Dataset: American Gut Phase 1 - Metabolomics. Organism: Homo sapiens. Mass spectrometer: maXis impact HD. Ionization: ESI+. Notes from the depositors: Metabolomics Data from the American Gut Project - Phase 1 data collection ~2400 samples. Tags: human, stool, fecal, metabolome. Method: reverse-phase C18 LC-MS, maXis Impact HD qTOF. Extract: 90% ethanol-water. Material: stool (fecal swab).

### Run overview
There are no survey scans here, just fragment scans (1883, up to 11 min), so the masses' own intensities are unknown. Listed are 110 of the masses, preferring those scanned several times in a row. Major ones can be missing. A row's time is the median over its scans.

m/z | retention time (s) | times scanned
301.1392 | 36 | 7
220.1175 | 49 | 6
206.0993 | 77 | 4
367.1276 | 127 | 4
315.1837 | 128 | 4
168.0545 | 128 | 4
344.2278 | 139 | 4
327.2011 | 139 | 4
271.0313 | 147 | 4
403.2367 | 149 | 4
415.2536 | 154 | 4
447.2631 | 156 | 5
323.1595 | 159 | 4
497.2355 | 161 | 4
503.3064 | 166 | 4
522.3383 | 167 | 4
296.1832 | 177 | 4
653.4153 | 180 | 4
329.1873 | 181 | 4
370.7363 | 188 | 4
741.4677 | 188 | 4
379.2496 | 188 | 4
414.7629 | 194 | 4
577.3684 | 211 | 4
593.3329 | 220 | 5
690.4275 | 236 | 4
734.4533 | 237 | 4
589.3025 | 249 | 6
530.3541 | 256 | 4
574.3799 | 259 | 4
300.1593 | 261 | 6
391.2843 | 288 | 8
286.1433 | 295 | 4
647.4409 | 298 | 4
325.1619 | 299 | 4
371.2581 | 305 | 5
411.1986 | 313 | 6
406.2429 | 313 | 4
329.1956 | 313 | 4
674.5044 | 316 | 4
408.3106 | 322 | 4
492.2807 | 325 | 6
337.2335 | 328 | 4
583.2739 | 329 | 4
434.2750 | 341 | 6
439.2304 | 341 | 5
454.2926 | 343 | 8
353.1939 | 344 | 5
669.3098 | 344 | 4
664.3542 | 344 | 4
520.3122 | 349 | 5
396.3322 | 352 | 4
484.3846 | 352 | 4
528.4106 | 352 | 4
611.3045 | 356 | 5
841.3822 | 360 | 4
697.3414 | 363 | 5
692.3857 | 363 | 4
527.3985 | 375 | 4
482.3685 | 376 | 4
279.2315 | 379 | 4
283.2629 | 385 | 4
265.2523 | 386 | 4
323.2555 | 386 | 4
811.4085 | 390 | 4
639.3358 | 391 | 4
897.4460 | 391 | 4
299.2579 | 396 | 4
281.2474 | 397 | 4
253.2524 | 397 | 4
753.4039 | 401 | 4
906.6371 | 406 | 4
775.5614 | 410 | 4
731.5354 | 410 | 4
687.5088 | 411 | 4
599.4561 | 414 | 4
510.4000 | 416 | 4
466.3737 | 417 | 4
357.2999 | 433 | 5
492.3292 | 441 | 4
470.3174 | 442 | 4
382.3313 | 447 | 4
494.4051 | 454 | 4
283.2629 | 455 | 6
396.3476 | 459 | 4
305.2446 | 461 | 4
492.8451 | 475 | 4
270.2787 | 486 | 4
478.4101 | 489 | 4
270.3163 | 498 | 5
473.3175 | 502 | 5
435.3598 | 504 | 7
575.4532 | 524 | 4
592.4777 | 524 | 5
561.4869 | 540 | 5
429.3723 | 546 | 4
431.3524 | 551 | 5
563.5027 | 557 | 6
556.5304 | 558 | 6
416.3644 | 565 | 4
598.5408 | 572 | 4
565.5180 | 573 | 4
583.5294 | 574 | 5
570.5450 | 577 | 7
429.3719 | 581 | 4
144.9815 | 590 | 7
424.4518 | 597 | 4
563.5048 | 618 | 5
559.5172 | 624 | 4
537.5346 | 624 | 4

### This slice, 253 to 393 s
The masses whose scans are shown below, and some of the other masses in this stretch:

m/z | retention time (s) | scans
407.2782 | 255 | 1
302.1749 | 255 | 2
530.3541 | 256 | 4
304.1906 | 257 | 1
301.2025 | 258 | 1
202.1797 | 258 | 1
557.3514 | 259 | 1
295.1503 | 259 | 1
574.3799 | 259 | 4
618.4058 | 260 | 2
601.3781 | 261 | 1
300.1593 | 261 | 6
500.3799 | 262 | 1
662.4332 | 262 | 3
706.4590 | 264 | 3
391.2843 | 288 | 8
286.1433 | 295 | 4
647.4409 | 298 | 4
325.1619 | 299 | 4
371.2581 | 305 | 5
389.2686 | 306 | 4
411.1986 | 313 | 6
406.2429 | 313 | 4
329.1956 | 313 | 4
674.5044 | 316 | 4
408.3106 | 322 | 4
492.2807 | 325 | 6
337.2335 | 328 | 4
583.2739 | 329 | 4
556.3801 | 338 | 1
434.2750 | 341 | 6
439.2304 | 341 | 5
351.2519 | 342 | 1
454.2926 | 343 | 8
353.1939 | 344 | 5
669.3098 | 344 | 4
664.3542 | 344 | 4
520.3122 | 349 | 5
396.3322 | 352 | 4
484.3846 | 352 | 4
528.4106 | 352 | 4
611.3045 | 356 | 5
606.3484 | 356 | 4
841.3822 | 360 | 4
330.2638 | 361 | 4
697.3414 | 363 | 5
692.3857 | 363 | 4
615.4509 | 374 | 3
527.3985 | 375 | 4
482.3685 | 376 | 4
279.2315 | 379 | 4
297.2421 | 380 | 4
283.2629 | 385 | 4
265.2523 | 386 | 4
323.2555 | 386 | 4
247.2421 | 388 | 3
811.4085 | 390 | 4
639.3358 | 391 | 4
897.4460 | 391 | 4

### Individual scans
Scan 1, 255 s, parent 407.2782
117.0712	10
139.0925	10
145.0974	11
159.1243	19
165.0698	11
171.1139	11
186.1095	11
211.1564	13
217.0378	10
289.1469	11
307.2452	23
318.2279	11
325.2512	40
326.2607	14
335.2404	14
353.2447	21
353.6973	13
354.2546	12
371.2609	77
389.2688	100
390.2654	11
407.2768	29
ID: Likely formula C24H38O5 ([M+H]+, ion C24H39O5+).

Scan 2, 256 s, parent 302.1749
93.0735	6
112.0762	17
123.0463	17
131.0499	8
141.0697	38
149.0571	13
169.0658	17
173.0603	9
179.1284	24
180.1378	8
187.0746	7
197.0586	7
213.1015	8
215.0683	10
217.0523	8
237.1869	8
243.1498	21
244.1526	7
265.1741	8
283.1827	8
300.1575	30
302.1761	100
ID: Best ion formula, uncertain: C18H24NO3+.

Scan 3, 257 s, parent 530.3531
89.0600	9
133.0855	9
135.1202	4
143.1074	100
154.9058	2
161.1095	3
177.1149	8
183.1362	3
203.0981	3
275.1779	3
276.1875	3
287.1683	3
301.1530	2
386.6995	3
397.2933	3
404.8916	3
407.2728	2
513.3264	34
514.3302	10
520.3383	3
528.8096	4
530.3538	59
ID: Composition C24H52NO11+; not identified further. A better scan would help confirm this.

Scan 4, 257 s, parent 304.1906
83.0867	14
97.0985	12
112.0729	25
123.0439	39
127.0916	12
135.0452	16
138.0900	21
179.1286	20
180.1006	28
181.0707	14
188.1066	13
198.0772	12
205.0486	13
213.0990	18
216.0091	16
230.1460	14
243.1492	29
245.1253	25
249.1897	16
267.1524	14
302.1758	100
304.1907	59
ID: Best ion formula, uncertain: C18H26NO3+.

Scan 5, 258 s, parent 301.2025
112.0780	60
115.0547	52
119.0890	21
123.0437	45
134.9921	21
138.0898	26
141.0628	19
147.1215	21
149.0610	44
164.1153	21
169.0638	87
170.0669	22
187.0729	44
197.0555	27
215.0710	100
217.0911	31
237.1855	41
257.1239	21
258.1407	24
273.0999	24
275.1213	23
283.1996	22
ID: Best ion formula, uncertain: C16H29O5+. A better scan would help confirm this. Some main peaks are unassigned, so the spectrum may be mixed.

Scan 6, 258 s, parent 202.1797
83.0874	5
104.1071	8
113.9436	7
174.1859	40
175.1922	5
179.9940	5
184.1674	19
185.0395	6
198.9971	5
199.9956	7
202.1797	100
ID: Composition C11H24NO2+; not identified further. A better scan would help confirm this.

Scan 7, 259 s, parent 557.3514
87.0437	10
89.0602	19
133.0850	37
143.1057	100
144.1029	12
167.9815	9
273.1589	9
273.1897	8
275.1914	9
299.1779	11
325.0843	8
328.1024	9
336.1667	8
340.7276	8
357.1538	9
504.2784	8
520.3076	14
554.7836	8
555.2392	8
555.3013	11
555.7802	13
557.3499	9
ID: Composition C26H53O12+; not identified further. A better scan would help confirm this.
Peaks: 87.0437 C4H7O2+; 89.0602 C4H9O2+; 133.0850 C6H13O3+; 143.1057 C8H15O2+; 299.1779 C23H23+; 557.3499 C26H53O12+ (precursor)

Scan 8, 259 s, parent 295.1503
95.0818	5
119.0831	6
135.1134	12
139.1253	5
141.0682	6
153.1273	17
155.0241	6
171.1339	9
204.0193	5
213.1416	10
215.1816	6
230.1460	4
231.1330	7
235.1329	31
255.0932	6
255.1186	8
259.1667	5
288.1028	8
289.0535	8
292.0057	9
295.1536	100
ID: Mass differences fit CH2O2 + H2O to 231.1330. Low-mass fragments fit 153.1273 C10H17O+.

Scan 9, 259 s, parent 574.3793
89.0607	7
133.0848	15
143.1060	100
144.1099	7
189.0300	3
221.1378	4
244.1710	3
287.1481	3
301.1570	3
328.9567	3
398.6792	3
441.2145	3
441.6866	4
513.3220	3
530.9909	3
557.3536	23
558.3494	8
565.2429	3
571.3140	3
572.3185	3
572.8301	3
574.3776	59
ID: [M+NH4]+ of C26H52O12; best candidate, uncertain: CCCCCC(=O)OCCOCCOCCOCCOCCOCCOCCOCCOCCOCCO.
Structure candidates for C26H52O12 [M+NH4]+, most likely first: CCCCCC(=O)OCCOCCOCCOCCOCCOCCOCCOCCOCCOCCO, p=0.67; CCC(C)(C)C(=O)OCCOCCOCCOCCOCCOCCOCCOCCOCCOCCO, p=0.04; not listed, p=0.29
Peaks: 133.0848 C6H13O3+; 143.1060 C8H15O2+; 557.3536 C26H53O12+ (loss of NH3); 558.3494 C25H52NO12+ (loss of CH4); 574.3776 C26H56NO12+ (precursor)

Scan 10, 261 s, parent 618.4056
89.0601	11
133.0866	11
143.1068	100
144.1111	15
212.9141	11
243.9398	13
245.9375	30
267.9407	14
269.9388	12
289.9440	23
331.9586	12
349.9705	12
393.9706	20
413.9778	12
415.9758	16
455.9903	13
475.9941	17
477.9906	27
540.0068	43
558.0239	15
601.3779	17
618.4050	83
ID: Composition C28H60NO13+; not identified further. A better scan would help confirm this. Some main peaks are unassigned, so the spectrum may be mixed.

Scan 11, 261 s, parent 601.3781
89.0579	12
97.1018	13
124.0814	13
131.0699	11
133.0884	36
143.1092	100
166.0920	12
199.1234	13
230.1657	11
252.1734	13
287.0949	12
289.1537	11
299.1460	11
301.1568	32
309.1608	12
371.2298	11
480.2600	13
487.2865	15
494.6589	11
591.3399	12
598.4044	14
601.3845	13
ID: Best ion formula, uncertain: C28H57O13+. A better scan would help confirm this. Some main peaks are unassigned, so the spectrum may be mixed.

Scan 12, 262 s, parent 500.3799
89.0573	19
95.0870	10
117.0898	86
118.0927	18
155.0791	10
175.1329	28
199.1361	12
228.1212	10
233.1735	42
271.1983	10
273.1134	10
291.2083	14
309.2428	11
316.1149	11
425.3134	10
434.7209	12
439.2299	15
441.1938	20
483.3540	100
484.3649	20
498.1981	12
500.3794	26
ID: [M+NH4]+ of C24H50O9; probably PPG (8), CC(O)COC(C)COC(C)COC(C)COC(C)COC(C)COC(C)COC(C)CO or a near isomer. A better scan would help confirm this.
Structure candidates for C24H50O9 [M+NH4]+, most likely first: PPG (8), CC(O)COC(C)COC(C)COC(C)COC(C)COC(C)COC(C)COC(C)CO, p=0.41; CC(O)COC(C)COC(C)COC(C)COCC(C)OCC(C)OCC(C)OCC(C)O, p=0.07; OCCCOCCCOCCCOCCCOCCCOCCCOCCCOCCCO, p=0.03; not listed, p=0.49
Peaks: 117.0898 C6H13O2+; 175.1329 C9H19O3+; 199.1361 C14H17N+•; 233.1735 C12H25O4+; 483.3540 C24H51O9+ (loss of NH3); 500.3794 C24H54NO9+ (precursor)

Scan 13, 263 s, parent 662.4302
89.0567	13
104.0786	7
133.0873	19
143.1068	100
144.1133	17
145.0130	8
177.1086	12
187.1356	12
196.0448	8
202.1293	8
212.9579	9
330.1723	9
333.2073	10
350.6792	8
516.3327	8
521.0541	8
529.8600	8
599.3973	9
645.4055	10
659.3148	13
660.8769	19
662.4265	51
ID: Composition C30H64NO14+; not identified further. A better scan would help confirm this.
Peaks: 143.1068 C8H15O2+; 145.0130 C5H5O5+; 187.1356 C13H17N+•; 196.0448 C5H10NO7+; 599.3973 C29H59O12+ (loss of CH5NO2); 645.4055 C30H61O14+ (loss of NH3); 662.4265 C30H64NO14+ (precursor)

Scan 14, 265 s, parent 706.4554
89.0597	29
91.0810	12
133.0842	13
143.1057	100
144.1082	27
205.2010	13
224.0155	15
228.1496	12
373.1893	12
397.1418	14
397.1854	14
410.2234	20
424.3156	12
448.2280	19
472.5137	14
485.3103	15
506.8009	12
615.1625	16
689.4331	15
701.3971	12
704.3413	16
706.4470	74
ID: Low-mass fragments fit 89.0597 C4H9O2+. Often a marker: 89.0597 (polyethylene glycol unit); isomers are possible.

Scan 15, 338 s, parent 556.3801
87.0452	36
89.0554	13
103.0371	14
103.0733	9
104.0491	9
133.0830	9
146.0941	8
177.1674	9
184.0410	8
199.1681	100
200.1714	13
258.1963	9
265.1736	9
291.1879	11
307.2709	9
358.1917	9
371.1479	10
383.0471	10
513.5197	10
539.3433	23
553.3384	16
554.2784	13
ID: Low-mass fragments fit 104.0491 C7H6N+.

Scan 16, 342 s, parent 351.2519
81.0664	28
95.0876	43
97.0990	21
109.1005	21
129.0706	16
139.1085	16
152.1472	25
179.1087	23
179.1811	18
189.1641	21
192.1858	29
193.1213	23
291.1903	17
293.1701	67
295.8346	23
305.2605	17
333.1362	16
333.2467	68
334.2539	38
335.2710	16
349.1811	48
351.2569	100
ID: Best ion formula, uncertain: C21H35O4+.

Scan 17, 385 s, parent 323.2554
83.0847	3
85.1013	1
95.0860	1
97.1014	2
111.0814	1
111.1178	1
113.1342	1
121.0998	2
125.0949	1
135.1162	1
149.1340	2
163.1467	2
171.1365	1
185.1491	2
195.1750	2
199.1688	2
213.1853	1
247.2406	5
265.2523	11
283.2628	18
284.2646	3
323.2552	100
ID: Best ion formula, uncertain: C18H36NaO3+.
Peaks: 83.0847 C6H11+; 85.1013 C6H13+; 95.0860 C7H11+; 97.1014 C7H13+; 125.0949 C8H13O+; 135.1162 C10H15+; 195.1750 C13H23O+; 199.1688 C12H23O2+; 213.1853 C13H25O2+; 247.2406 C18H31+; 265.2523 C18H33O+; 283.2628 C18H35O2+ (loss of HNaO); 323.2552 C18H36NaO3+ (precursor)

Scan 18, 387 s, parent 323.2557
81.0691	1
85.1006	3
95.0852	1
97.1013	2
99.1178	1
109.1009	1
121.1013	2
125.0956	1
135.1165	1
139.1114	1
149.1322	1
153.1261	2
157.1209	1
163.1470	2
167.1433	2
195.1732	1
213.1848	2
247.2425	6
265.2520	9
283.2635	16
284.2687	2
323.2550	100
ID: Best ion formula, uncertain: C18H36NaO3+.
Peaks: 81.0691 C6H9+; 85.1006 C6H13+; 95.0852 C7H11+; 97.1013 C7H13+; 109.1009 C8H13+; 121.1013 C9H13+; 125.0956 C8H13O+; 135.1165 C10H15+; 139.1114 C9H15O+; 149.1322 C11H17+; 163.1470 C12H19+; 167.1433 C11H19O+; 195.1732 C13H23O+; 213.1848 C13H25O2+; 247.2425 C18H31+; 265.2520 C18H33O+; 283.2635 C18H35O2+ (loss of HNaO); 323.2550 C18H36NaO3+ (precursor)

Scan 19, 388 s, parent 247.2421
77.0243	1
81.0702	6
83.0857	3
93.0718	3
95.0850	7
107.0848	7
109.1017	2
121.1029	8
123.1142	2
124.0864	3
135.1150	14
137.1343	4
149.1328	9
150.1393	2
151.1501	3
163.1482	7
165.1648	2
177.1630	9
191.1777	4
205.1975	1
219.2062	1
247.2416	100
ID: Composition C18H31+; not identified further.
Peaks: 81.0702 C6H9+; 83.0857 C6H11+; 95.0850 C7H11+; 107.0848 C8H11+; 109.1017 C8H13+; 149.1328 C11H17+ (loss of C7H14); 163.1482 C12H19+ (loss of C6H12); 177.1630 C13H21+ (loss of C5H10); 247.2416 C18H31+ (precursor)

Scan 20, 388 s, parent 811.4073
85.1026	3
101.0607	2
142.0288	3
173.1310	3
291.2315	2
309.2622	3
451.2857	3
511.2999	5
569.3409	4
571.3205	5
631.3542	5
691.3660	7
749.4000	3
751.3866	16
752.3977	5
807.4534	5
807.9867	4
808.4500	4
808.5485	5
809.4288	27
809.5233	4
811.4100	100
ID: Best ion formula, uncertain: C41H63O16+. A better scan would help confirm this.

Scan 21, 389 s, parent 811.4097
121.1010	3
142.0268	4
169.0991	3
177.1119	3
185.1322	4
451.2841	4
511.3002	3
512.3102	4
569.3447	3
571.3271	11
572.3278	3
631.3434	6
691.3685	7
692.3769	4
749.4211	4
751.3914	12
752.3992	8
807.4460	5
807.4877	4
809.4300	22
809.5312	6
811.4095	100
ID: Best ion formula, uncertain: C39H64NaO16+. A better scan would help confirm this.

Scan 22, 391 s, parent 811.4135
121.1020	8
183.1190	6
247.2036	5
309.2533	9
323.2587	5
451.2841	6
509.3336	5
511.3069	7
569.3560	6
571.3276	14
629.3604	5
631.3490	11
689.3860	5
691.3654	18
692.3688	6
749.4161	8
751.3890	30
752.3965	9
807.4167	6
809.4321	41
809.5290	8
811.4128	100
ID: Best ion formula, uncertain: C41H63O16+. A better scan would help confirm this.
Structure candidates for C41H62O16 [M+H]+, most likely first: CCOCC1C2(C)CCC3C(C)(C(OC(C)=O)C(OC(C)=O)C4(C)C3(O)CC(C)C3OC34C(=O)OC)C2C(OC(C)=O)C(OC(C)=O)C1(COC)C(C)OC(C)=O, p=0.05; CCOCC1(C(C)OC(C)=O)C(OC(C)=O)C(OC(C)=O)C2C(C)(CCC3C2(C)C(OC(C)=O)C(OC(C)=O)C2(C)C3(O)CC(C)C3OC32C(=O)OC)C1COC, p=0.05; not listed, p=0.90
Peaks: 323.2587 C20H35O3+; 451.2841 C29H39O4+; 509.3336 C25H49O10+; 511.3069 C31H43O6+; 571.3276 C33H47O8+; 631.3490 C35H51O10+; 689.3860 C38H57O11+; 691.3654 C37H55O12+; 751.3890 C39H59O14+ (loss of C2H4O2); 752.3965 C39H60O14+•; 811.4128 C41H63O16+ (precursor)

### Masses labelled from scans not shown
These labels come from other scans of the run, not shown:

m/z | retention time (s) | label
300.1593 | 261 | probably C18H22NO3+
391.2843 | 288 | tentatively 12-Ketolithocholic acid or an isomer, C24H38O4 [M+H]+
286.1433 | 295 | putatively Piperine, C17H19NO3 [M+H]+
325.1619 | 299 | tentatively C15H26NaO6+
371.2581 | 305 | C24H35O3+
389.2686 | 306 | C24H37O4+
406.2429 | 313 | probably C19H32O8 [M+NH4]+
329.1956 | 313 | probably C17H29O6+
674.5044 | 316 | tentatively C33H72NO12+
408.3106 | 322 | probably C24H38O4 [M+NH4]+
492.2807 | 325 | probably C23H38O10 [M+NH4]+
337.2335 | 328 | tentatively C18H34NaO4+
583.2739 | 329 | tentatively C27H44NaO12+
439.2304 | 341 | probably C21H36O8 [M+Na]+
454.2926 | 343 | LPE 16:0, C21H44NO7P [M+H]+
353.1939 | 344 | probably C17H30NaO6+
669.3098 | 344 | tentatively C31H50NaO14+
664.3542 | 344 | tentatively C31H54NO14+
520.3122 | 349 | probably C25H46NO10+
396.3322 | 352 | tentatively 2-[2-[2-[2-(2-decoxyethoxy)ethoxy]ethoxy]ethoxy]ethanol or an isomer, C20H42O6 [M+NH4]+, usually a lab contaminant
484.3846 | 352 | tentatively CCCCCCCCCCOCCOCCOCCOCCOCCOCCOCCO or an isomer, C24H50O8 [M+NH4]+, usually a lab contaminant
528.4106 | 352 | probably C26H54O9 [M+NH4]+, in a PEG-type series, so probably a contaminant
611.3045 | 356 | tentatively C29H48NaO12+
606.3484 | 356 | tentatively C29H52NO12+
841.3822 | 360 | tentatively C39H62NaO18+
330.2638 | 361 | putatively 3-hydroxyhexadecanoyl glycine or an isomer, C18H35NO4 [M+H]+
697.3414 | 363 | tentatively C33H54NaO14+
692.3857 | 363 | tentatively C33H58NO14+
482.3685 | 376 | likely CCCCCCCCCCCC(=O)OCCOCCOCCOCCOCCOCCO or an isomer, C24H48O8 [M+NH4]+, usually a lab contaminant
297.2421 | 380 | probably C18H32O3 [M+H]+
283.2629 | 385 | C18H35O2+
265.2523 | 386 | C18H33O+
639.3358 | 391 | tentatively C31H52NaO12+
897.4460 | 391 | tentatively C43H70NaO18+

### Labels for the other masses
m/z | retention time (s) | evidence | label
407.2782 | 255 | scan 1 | probably C24H38O5 [M+H]+
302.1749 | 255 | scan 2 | tentatively C18H24NO3+
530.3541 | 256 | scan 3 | probably C24H52NO11+, in a PEG-type series, so probably a contaminant
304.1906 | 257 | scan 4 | tentatively C18H26NO3+
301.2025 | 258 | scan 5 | tentatively C16H29O5+ (the spectrum may be mixed)
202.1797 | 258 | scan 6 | probably C11H24NO2+
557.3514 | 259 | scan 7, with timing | probably [M+H]+ of the molecule that gives 574.3799 (tentatively CCCCCC(=O)OCCOCCOCCOCCOCCOCCOCCOCCOCCOCCO), usually a lab contaminant
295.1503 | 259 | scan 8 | unknown
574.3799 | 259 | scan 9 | tentatively CCCCCC(=O)OCCOCCOCCOCCOCCOCCOCCOCCOCCOCCO, C26H52O12 [M+NH4]+, usually a lab contaminant
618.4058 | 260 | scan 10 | probably C28H60NO13+ (the spectrum may be mixed), in a PEG-type series, so probably a contaminant
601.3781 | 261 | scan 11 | tentatively C28H57O13+ (the spectrum may be mixed)
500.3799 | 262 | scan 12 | likely PPG (8) or an isomer, C24H50O9 [M+NH4]+, usually a lab contaminant
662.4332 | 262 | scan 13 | probably C30H64NO14+, in a PEG-type series, so probably a contaminant
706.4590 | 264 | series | probably a PEG-type polymer or detergent, one of a series with steps of C2H4O
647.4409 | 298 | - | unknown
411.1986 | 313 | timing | probably [M+Na]+ of the molecule that gives 406.2429 (C19H32O8)
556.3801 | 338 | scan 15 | unknown
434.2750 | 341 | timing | probably [M+NH4]+ of the molecule that gives 439.2304 (C21H36O8)
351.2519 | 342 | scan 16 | tentatively C21H35O4+
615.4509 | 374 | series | probably a PEG-type polymer or detergent, one of a series with steps of C2H4O
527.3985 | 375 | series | probably a PEG-type polymer or detergent, one of a series with steps of C2H4O
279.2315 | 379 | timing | probably [M+H-H2O]+ of the molecule that gives 297.2421 (C18H32O3)
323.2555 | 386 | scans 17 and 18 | tentatively C18H36NaO3+
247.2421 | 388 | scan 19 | C18H31+
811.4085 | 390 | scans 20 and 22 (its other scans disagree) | tentatively C41H63O16+

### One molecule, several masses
- At 259 s, 2 masses probably come from one molecule, tentatively CCCCCC(=O)OCCOCCOCCOCCOCCOCCOCCOCCOCCOCCO (C26H52O12), usually a lab contaminant: 574.3799 [M+NH4]+ and 557.3514 [M+H]+.
- At 313 s, 2 masses probably come from one molecule, C19H32O8: 406.2429 [M+NH4]+ and 411.1986 [M+Na]+.
- At 341 s, 2 masses probably come from one molecule, C21H36O8: 439.2304 [M+Na]+ and 434.2750 [M+NH4]+.
- At 380 s, 2 masses probably come from one molecule, C18H32O3: 297.2421 [M+H]+ and 279.2315 [M+H-H2O]+.